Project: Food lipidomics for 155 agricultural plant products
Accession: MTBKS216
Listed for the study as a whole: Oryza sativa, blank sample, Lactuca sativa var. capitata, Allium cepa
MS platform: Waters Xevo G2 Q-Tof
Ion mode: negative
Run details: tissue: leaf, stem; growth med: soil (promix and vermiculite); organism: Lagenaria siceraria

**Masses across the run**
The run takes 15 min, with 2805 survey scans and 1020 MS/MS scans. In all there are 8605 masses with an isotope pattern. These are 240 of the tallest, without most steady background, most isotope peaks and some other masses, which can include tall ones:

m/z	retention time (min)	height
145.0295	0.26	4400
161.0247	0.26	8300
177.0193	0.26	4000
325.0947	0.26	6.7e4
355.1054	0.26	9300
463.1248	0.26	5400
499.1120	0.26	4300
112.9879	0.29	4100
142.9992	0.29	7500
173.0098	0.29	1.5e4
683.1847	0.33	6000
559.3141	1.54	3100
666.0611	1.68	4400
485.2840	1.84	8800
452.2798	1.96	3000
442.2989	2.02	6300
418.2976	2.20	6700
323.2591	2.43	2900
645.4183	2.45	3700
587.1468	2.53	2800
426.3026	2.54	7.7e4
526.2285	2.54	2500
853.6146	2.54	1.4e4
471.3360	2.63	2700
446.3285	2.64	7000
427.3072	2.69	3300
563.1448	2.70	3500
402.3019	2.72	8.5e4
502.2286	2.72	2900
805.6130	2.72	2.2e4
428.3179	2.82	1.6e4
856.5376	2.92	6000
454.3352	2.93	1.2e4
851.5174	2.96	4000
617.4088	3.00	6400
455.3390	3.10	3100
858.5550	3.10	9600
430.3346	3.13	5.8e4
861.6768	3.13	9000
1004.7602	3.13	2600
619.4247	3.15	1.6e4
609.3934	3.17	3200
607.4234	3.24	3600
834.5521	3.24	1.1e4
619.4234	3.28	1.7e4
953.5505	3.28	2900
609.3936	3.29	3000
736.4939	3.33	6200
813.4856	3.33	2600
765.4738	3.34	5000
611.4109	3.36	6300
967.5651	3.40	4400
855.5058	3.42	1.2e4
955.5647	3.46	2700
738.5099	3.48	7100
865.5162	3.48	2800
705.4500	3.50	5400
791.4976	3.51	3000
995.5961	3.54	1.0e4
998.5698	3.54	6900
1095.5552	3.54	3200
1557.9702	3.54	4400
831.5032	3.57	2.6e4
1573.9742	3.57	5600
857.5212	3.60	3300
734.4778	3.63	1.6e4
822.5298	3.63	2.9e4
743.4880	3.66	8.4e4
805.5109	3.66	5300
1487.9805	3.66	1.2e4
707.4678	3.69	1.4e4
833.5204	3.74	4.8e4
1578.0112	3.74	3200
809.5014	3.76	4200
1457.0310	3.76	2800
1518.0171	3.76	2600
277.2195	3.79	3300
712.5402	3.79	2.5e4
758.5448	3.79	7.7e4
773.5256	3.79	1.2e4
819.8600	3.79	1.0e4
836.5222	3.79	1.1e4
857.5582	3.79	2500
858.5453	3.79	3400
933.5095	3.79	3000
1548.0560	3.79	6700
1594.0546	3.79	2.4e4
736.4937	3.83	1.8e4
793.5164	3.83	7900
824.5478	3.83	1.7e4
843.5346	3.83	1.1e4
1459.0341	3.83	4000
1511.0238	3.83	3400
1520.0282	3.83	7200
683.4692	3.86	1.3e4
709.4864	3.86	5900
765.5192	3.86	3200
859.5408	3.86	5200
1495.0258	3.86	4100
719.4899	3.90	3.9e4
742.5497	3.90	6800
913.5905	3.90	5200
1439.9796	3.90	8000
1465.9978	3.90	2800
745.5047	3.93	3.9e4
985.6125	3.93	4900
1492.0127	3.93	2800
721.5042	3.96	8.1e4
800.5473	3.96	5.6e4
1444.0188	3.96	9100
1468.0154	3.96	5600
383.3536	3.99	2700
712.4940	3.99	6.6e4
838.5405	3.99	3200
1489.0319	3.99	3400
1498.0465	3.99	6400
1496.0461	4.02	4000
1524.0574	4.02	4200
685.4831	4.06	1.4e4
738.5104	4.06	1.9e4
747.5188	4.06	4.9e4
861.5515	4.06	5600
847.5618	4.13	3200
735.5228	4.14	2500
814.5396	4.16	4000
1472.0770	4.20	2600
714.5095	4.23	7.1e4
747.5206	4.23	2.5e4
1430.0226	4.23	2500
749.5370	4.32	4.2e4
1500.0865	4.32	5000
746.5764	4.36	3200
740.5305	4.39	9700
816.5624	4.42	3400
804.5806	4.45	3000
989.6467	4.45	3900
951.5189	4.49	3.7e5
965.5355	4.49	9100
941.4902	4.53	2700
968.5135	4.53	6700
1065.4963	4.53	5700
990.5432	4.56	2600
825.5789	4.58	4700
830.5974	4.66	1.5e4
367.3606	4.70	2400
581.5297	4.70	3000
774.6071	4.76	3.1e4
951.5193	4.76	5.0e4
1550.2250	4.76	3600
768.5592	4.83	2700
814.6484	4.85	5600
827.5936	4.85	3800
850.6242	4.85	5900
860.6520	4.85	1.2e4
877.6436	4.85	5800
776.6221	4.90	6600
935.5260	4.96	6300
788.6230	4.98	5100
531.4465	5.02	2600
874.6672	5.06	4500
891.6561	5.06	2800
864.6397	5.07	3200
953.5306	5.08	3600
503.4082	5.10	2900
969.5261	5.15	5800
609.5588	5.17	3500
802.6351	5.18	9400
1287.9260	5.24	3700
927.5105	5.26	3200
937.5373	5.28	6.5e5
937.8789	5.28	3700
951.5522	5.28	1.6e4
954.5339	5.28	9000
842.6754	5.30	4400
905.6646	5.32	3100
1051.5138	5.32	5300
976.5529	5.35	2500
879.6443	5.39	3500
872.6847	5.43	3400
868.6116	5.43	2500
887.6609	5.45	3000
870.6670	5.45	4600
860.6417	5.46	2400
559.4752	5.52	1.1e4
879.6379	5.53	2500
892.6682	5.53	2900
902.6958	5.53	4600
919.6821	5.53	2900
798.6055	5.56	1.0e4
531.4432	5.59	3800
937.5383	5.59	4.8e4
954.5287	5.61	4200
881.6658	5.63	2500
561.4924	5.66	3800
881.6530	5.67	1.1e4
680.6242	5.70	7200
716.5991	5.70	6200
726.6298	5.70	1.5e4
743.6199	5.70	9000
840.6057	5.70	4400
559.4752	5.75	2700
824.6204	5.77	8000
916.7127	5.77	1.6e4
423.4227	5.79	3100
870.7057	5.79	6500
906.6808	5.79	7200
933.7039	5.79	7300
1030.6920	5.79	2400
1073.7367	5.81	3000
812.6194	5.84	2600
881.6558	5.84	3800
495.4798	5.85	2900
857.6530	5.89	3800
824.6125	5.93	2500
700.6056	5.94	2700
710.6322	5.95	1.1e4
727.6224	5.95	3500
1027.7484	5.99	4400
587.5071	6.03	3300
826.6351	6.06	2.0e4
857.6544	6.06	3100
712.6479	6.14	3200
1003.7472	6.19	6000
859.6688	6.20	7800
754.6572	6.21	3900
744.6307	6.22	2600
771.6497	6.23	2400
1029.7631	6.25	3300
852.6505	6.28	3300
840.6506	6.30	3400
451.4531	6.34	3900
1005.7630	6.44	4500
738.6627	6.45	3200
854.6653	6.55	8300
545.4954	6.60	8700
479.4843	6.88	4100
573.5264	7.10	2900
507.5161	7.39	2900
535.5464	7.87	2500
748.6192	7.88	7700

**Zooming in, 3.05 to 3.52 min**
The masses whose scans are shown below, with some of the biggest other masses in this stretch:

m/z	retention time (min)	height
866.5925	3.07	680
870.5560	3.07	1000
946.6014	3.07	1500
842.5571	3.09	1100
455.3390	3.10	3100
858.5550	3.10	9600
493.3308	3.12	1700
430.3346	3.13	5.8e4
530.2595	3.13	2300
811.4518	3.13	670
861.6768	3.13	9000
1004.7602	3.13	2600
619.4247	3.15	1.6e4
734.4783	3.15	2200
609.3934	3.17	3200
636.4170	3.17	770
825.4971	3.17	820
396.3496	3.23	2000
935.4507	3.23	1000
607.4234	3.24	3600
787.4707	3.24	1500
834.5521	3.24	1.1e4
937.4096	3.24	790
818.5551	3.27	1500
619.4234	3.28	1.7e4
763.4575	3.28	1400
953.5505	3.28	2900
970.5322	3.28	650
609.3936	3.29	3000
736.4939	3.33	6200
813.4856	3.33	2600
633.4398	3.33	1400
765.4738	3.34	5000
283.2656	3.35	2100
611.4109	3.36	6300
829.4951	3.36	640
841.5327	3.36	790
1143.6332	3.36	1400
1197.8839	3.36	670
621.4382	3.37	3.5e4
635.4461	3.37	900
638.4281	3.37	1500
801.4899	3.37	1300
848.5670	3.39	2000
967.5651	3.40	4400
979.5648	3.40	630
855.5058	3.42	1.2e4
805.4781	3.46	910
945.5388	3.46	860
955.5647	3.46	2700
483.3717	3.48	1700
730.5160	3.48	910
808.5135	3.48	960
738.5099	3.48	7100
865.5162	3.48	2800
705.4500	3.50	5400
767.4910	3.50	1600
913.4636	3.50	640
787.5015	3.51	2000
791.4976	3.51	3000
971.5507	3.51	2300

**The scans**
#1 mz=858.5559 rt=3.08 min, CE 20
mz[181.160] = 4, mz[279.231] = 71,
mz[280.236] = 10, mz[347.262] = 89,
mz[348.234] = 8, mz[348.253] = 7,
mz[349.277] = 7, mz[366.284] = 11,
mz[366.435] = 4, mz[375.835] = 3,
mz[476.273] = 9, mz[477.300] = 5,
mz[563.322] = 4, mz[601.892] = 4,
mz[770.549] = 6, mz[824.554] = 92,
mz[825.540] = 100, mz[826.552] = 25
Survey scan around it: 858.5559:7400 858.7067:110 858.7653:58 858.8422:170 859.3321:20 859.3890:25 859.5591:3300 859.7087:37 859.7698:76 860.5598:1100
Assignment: Tentative composition C45H81NO12P-. This scan alone may not settle the call.

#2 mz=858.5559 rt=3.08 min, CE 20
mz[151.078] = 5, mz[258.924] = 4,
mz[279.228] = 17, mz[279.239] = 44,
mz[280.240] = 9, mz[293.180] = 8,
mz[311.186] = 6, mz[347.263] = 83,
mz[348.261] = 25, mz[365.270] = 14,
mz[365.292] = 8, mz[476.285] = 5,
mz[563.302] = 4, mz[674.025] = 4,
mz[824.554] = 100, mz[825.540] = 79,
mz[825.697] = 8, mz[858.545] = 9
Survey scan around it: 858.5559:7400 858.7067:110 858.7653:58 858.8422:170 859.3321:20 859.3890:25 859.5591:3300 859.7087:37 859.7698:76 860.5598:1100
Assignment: Tentative composition C45H81NO12P-. This scan alone may not settle the call.

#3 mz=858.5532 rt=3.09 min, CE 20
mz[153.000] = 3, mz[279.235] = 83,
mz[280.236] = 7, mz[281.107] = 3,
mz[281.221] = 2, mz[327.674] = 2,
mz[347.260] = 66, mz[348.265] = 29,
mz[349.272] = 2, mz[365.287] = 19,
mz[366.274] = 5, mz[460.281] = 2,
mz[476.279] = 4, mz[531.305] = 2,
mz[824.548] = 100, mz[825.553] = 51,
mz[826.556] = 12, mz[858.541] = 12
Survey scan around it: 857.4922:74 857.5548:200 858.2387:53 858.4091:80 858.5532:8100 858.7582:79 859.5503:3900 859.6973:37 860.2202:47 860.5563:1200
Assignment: Tentative composition C45H81NO12P-. This scan alone may not settle the call.
Fragment ions: 279.235 = C18H31O2-; 347.260 = C22H35O3-; 366.274 = C18H41NO4P-; 476.279 = C23H43NO7P-; 858.541 = C45H81NO12P- (precursor)

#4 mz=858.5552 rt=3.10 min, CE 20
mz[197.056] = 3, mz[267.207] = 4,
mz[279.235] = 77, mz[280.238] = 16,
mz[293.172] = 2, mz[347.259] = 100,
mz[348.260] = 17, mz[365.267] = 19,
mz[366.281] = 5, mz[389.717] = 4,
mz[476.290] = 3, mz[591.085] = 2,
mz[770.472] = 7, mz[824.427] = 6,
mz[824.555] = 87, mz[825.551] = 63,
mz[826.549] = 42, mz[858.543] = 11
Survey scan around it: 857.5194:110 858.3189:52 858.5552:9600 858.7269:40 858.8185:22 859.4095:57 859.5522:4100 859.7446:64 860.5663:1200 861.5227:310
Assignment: Tentative composition C45H81NO12P-. This scan alone may not settle the call.

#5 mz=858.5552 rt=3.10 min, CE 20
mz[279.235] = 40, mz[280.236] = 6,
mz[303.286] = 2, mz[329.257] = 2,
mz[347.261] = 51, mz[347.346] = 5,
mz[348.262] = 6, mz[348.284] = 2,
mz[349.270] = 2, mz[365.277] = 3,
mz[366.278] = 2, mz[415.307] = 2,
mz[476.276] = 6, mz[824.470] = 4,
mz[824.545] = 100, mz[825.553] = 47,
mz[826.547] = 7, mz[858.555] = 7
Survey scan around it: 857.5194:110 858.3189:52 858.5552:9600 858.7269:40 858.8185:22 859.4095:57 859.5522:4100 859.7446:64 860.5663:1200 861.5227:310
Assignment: Tentative composition C45H81NO12P-. This scan alone may not settle the call.

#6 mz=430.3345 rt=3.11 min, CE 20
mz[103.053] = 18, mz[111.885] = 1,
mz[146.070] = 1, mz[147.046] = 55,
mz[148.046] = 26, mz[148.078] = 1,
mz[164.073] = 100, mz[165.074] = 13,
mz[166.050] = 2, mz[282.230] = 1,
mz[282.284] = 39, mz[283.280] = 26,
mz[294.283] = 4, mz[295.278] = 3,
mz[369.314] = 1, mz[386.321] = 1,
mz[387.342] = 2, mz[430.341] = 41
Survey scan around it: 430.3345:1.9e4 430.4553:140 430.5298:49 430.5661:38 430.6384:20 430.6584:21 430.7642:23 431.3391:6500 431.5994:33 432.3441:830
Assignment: [M-H]- of C27H45NO3; probably N-Stearoyl phenylalanine, CCCCCCCCCCCCCCCCCC(=O)NC(Cc1ccccc1)C(=O)O or a near isomer. Likely class: Carboxylic acids and derivatives.
Fragment ions: 147.046 = C9H7O2-; 164.073 = C9H10NO2-; 282.284 = C18H36NO- loss of C9H8O2; 294.283 = C19H36NO- loss of C8H8O2

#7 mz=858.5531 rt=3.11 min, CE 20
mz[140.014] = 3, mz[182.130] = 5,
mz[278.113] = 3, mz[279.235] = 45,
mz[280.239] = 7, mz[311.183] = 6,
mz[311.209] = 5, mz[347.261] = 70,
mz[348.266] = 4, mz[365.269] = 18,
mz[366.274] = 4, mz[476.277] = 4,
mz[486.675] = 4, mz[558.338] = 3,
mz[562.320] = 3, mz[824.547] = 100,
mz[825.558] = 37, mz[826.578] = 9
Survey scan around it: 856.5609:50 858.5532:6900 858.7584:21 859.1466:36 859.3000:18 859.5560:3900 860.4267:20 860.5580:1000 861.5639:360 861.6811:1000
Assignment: Tentative composition C45H81NO12P-. This scan alone may not settle the call.

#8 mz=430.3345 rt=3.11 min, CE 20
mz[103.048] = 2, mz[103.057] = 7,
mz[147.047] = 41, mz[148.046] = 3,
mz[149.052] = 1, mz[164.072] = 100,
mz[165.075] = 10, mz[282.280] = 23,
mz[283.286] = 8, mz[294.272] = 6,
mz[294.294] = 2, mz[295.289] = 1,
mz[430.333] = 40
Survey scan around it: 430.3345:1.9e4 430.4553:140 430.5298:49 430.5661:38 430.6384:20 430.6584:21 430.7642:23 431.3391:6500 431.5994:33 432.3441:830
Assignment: Composition C27H44NO3-; not identified further. Likely class: Carboxylic acids and derivatives.
Fragment ions: 103.057 = C8H7-; 164.072 = C9H10NO2-; 282.280 = C18H36NO- loss of C9H8O2; 430.333 = C27H44NO3- (precursor)

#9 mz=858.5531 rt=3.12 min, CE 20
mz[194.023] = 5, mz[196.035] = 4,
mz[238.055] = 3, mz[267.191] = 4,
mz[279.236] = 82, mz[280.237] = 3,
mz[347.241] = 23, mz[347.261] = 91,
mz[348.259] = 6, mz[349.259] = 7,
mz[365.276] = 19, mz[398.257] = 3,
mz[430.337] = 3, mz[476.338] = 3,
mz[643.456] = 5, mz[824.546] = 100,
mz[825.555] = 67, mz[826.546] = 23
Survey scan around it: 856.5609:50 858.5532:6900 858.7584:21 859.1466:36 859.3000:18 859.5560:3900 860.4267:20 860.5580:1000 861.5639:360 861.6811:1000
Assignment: Tentative composition C45H81NO12P-. This scan alone may not settle the call.
Fragment ions: 279.236 = C18H31O2-; 347.261 = C22H35O3-; 349.259 = C18H37O6-

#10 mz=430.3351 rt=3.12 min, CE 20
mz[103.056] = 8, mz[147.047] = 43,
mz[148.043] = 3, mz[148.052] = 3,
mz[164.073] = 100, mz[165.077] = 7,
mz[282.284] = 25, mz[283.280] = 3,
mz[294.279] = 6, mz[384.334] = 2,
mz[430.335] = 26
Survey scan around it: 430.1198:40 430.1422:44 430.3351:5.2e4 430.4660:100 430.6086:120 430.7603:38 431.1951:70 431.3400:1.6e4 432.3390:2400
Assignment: Composition C27H44NO3-; not identified further. Likely class: Carboxylic acids and derivatives.
Fragment ions: 103.056 = C8H7-; 147.047 = C9H7O2-; 164.073 = C9H10NO2-; 294.279 = C19H36NO- loss of C8H8O2; 430.335 = C27H44NO3- (precursor)

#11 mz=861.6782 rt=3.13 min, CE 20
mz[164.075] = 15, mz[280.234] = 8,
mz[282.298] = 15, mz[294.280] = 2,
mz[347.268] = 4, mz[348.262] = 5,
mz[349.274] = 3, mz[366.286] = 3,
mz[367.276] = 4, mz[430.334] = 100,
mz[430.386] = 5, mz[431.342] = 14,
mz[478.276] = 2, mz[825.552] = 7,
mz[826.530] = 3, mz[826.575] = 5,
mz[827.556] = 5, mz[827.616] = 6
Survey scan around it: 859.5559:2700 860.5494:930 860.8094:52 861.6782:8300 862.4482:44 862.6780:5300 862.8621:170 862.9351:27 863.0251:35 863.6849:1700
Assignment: Appears at about the same time as scan 6, and the two masses fit one molecule, C27H45NO3, as [M-H]- there and [2M-H]- here. So this ion is probably C54H89N2O6-.
Fragment ions: 430.334 = C27H44NO3-; 430.386 = C25H52NO4-

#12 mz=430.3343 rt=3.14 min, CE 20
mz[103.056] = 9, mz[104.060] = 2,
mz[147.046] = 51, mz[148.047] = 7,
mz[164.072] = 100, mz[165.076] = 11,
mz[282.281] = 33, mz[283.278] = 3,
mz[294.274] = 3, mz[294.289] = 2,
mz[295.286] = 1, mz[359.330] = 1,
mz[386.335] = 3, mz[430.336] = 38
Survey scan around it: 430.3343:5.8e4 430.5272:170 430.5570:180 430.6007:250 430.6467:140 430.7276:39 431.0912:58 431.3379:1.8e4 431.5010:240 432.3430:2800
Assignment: Composition C27H44NO3-; not identified further. Likely class: Carboxylic acids and derivatives.
Fragment ions: 103.056 = C8H7-; 147.046 = C9H7O2-; 164.072 = C9H10NO2-; 282.281 = C18H36NO- loss of C9H8O2; 430.336 = C27H44NO3- (precursor)

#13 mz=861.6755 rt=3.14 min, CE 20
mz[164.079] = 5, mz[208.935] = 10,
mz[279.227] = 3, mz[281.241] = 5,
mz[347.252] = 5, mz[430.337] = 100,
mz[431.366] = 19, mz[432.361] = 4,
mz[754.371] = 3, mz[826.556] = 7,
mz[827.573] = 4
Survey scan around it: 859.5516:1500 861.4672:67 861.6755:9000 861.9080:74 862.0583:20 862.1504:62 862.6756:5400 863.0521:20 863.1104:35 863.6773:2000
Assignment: Elutes with scan 6, and the two masses fit one molecule, C27H45NO3, as [M-H]- there and [2M-H]- here. [2M-H]- of C27H45NO3; probably N-Stearoyl phenylalanine, CCCCCCCCCCCCCCCCCC(=O)NC(Cc1ccccc1)C(=O)O or a near isomer. Likely class: Carboxylic acids and derivatives. This ion alone may not settle the call.

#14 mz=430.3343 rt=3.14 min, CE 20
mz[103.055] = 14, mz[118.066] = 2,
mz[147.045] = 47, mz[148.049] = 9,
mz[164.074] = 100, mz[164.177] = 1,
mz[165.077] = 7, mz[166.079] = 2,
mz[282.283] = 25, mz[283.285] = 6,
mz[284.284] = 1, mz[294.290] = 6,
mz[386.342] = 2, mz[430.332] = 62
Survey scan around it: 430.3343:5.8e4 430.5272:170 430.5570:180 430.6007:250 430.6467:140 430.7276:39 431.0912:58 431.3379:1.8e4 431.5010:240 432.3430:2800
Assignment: Composition C27H44NO3-; not identified further. Likely class: Carboxylic acids and derivatives.
Fragment ions: 103.055 = C8H7-; 147.045 = C9H7O2-; 164.074 = C9H10NO2-; 282.283 = C18H36NO- loss of C9H8O2; 430.332 = C27H44NO3- (precursor)

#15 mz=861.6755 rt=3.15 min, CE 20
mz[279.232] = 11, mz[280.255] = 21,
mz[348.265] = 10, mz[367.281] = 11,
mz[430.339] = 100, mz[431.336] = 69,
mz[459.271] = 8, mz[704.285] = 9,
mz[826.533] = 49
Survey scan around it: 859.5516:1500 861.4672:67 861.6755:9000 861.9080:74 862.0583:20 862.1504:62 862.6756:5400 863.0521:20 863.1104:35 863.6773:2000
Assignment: Appears at about the same time as scan 6, and the two masses fit one molecule, C27H45NO3, as [M-H]- there and [2M-H]- here. [2M-H]- of C27H45NO3; probably N-Stearoyl phenylalanine, CCCCCCCCCCCCCCCCCC(=O)NC(Cc1ccccc1)C(=O)O or a near isomer. Likely class: Carboxylic acids and derivatives. This ion alone may not settle the call.
Fragment ions: 367.281 = C17H39N2O6-

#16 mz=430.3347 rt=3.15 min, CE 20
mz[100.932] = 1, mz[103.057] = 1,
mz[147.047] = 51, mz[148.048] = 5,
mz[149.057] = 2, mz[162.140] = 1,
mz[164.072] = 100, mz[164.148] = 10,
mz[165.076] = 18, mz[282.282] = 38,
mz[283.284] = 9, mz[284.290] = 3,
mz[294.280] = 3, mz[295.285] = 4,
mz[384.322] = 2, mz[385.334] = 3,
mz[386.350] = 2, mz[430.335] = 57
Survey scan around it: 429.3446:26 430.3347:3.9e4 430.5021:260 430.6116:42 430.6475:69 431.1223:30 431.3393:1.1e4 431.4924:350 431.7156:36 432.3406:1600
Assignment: Composition C27H44NO3-; not identified further. Likely class: Carboxylic acids and derivatives.
Fragment ions: 147.047 = C9H7O2-; 164.072 = C9H10NO2-; 282.282 = C18H36NO- loss of C9H8O2; 430.335 = C27H44NO3- (precursor)

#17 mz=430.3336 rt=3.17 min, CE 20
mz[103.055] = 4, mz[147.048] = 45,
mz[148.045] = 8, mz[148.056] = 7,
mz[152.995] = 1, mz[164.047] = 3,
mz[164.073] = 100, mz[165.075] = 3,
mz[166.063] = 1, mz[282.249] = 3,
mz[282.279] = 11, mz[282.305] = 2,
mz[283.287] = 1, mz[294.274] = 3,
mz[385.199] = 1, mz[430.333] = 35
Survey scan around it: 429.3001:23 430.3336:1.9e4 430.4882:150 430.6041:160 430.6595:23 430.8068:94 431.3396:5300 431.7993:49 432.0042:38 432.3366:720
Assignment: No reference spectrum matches. Ranked ion formulas (unconfirmed): C24H48NO3S- 0.10.

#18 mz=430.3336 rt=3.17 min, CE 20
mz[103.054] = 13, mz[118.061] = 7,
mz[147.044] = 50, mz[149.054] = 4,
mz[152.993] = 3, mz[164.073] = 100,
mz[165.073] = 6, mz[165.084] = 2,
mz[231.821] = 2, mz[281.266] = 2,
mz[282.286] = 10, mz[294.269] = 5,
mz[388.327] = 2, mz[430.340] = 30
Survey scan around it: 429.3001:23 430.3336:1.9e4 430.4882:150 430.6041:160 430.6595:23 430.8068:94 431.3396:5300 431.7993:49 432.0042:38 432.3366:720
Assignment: [M-H]- of C27H45NO3; probably N-Stearoyl phenylalanine, CCCCCCCCCCCCCCCCCC(=O)NC(Cc1ccccc1)C(=O)O or a near isomer. Likely class: Carboxylic acids and derivatives.
Fragment ions: 103.054 = C8H7-; 147.044 = C9H7O2-; 164.073 = C9H10NO2-

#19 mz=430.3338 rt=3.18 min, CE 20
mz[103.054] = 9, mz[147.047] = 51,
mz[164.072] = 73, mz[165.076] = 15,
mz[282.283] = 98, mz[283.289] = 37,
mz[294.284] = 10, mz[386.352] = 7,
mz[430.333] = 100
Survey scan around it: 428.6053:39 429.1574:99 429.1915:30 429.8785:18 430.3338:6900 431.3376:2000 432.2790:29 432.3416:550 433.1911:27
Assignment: Composition C27H44NO3-; not identified further. Likely class: Carboxylic acids and derivatives.
Fragment ions: 103.054 = C8H7-; 147.047 = C9H7O2-; 164.072 = C9H10NO2-; 282.283 = C18H36NO- loss of C9H8O2; 294.284 = C19H36NO- loss of C8H8O2; 430.333 = C27H44NO3- (precursor)

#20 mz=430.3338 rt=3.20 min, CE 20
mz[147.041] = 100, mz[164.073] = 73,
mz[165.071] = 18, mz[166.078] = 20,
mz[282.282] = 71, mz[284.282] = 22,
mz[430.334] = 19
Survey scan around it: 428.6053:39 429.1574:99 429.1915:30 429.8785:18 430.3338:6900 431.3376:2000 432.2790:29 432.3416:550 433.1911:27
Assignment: Composition C27H44NO3-; not identified further. Likely class: Carboxylic acids and derivatives.
Fragment ions: 164.073 = C9H10NO2-; 165.071 = C13H9-; 282.282 = C18H36NO- loss of C9H8O2; 430.334 = C27H44NO3- (precursor)

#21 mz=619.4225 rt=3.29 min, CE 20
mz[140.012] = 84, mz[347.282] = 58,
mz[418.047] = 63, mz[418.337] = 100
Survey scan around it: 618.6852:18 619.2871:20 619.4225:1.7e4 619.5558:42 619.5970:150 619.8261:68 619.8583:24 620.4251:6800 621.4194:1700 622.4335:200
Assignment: Composition C36H59O8-; not identified further. This scan alone may not settle the call. Much of the strong signal is not assigned to this ion.

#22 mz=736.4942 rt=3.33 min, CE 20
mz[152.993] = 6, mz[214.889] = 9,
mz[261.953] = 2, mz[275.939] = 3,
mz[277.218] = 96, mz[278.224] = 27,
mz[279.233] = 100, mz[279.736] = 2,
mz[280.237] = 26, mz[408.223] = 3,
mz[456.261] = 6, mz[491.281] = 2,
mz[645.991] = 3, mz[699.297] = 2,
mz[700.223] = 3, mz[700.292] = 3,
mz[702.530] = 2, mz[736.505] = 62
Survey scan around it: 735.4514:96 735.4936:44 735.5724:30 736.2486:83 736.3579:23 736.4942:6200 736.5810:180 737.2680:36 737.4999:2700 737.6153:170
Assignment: Ion C41H71NO8P-, likely [M-H]- of C41H72NO8P; structure open. Likely class: Glycerophospholipids.
Fragment ions: 277.218 = C18H29O2-; 279.233 = C18H31O2-

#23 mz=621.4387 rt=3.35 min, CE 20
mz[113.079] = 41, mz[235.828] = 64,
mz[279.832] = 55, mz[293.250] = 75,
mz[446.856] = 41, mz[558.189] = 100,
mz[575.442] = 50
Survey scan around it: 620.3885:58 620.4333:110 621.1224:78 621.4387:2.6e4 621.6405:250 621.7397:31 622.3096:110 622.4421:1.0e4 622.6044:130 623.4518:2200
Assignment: Tentative composition C36H61O8-. This scan alone may not settle the call. Much of the strong signal is not assigned to this ion.

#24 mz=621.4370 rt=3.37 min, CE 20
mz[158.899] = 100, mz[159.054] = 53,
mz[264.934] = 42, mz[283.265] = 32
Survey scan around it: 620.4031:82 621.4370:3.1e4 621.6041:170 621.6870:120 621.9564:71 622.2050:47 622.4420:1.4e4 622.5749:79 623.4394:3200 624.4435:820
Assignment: Tentative composition C36H61O8-. This scan alone may not settle the call. Much of the strong signal is not assigned to this ion.

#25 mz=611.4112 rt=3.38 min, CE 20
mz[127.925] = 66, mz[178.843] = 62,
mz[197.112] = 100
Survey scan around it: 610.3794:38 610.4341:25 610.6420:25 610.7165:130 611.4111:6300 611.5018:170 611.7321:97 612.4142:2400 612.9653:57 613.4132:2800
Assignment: Comes out with scan 23, and together they fit one molecule, C35H60O6, as [M+HCOO]- there and [M+Cl]- here. From this scan alone: Tentative composition C34H60O7P-. Much of the strong signal is not assigned to this ion.

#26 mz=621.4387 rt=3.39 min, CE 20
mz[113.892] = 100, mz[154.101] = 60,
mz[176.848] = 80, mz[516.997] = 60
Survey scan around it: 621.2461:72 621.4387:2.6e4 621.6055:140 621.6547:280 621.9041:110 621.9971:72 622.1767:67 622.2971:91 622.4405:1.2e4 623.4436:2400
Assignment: Tentative composition C36H61O8-. This scan alone may not settle the call. Much of the strong signal is not assigned to this ion.

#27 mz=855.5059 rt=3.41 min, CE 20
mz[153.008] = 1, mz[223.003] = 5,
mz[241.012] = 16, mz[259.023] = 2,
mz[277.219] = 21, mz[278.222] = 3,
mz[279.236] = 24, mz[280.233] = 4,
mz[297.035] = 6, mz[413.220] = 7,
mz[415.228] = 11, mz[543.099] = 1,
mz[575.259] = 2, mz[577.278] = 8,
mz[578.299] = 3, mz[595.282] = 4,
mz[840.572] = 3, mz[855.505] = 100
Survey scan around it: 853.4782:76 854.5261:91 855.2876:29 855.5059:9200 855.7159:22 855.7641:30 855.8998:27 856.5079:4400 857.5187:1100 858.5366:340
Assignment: [M-H]- of PI 18:2_18:3, C45H77O13P (rule-based lipid annotation).
Fragment ions: 277.219 = C18H29O2-; 279.236 = C18H31O2-; 413.220 = C21H33O8-; 575.259 = C27H44O11P-; 577.278 = C27H46O11P-; 855.505 = C45H76O13P- (precursor)

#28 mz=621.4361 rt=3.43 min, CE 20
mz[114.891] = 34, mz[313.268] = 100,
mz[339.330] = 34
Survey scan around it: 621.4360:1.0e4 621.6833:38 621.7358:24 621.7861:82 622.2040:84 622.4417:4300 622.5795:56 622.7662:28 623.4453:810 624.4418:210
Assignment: Composition C36H61O8-; not identified further. This scan alone may not settle the call. Much of the strong signal is not assigned to this ion.

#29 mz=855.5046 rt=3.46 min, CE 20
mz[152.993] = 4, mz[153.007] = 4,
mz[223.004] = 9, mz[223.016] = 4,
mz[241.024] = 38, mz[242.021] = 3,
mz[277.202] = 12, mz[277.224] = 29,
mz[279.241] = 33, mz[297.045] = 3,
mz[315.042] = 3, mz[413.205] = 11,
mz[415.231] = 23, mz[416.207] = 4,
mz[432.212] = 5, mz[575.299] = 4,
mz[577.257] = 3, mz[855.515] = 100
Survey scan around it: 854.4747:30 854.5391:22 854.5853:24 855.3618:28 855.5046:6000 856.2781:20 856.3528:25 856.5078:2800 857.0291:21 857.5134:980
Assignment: Tentative composition C45H76O13P-.

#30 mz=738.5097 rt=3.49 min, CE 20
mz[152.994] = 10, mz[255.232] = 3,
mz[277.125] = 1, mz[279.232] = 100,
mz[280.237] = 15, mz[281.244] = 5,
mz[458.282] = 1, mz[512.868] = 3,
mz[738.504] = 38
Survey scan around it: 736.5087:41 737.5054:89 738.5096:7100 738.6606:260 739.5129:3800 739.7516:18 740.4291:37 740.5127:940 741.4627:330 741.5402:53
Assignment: Ion C41H73NO8P-, likely [M-H]- of C41H74NO8P; structure open. Likely class: Glycerophospholipids.
Fragment ions: 152.994 = C3H6O5P-; 279.232 = C18H31O2-; 738.504 = C41H73NO8P- (precursor)

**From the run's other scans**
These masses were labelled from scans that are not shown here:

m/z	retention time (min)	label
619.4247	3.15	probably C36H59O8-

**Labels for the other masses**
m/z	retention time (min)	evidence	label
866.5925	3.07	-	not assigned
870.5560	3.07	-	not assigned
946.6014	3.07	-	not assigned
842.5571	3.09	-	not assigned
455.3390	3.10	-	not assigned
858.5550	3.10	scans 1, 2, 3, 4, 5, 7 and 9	tentatively C45H81NO12P-
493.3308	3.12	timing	probably [M+NO3]- of the molecule that gives 430.3346 (likely N-Stearoyl phenylalanine or an isomer)
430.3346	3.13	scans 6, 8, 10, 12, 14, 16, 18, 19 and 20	likely N-Stearoyl phenylalanine or an isomer, C27H45NO3 [M-H]-
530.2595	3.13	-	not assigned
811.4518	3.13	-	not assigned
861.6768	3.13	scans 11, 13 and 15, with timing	probably [2M-H]- of the molecule that gives 430.3346 (likely N-Stearoyl phenylalanine or an isomer)
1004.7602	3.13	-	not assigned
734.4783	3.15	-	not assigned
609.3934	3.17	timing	probably [M+Cl]- of the molecule that gives 619.4247 (C35H58O6)
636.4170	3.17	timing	probably [M+NO3]- of the molecule that gives 619.4247 (C35H58O6)
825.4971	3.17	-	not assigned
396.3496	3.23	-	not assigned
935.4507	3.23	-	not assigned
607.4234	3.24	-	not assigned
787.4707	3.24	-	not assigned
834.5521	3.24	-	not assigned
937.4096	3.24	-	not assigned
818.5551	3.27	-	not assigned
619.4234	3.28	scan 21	probably C36H59O8- (the spectrum may be mixed)
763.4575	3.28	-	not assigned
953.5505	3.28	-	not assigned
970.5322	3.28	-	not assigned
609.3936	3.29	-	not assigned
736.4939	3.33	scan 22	probably C41H72NO8P [M-H]-
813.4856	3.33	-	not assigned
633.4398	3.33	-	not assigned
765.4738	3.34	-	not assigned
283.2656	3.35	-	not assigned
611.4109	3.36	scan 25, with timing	tentatively C34H60O7P- (the spectrum may be mixed), though it may just be [M+Cl]- of the molecule that gives 621.4382 (tentatively C35H60O6)
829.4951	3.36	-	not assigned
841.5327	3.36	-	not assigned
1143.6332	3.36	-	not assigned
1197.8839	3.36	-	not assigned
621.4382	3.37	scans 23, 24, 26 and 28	tentatively C36H61O8- (the spectrum may be mixed), which with 638.4281 fits [M+HCOO]- of C35H60O6
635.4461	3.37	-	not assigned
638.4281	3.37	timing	probably [M+NO3]- of the molecule that gives 621.4382 (tentatively C35H60O6)
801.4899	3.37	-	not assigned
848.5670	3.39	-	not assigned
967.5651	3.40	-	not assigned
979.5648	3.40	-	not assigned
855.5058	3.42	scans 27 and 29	PI 18:2_18:3, C45H77O13P [M-H]-
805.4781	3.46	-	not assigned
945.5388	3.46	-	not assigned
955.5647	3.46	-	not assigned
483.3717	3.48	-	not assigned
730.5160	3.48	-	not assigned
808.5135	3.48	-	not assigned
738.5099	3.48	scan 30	probably C41H74NO8P [M-H]-
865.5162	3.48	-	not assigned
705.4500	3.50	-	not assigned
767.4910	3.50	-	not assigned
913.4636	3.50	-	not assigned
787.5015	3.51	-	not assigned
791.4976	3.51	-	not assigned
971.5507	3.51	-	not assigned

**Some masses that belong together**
- At 3.13 min, 3 masses probably come from one molecule, likely N-Stearoyl phenylalanine or an isomer (C27H45NO3): 430.3346 [M-H]-, 493.3308 [M+NO3]- and 861.6768 [2M-H]-.
- At 3.15 min, 3 masses probably come from one molecule, C35H58O6: 619.4247 [M+HCOO]-, 609.3934 [M+Cl]- and 636.4170 [M+NO3]-.
- At 3.37 min, 2 masses probably come from one molecule, C35H60O6: 621.4382 [M+HCOO]- and 638.4281 [M+NO3]-.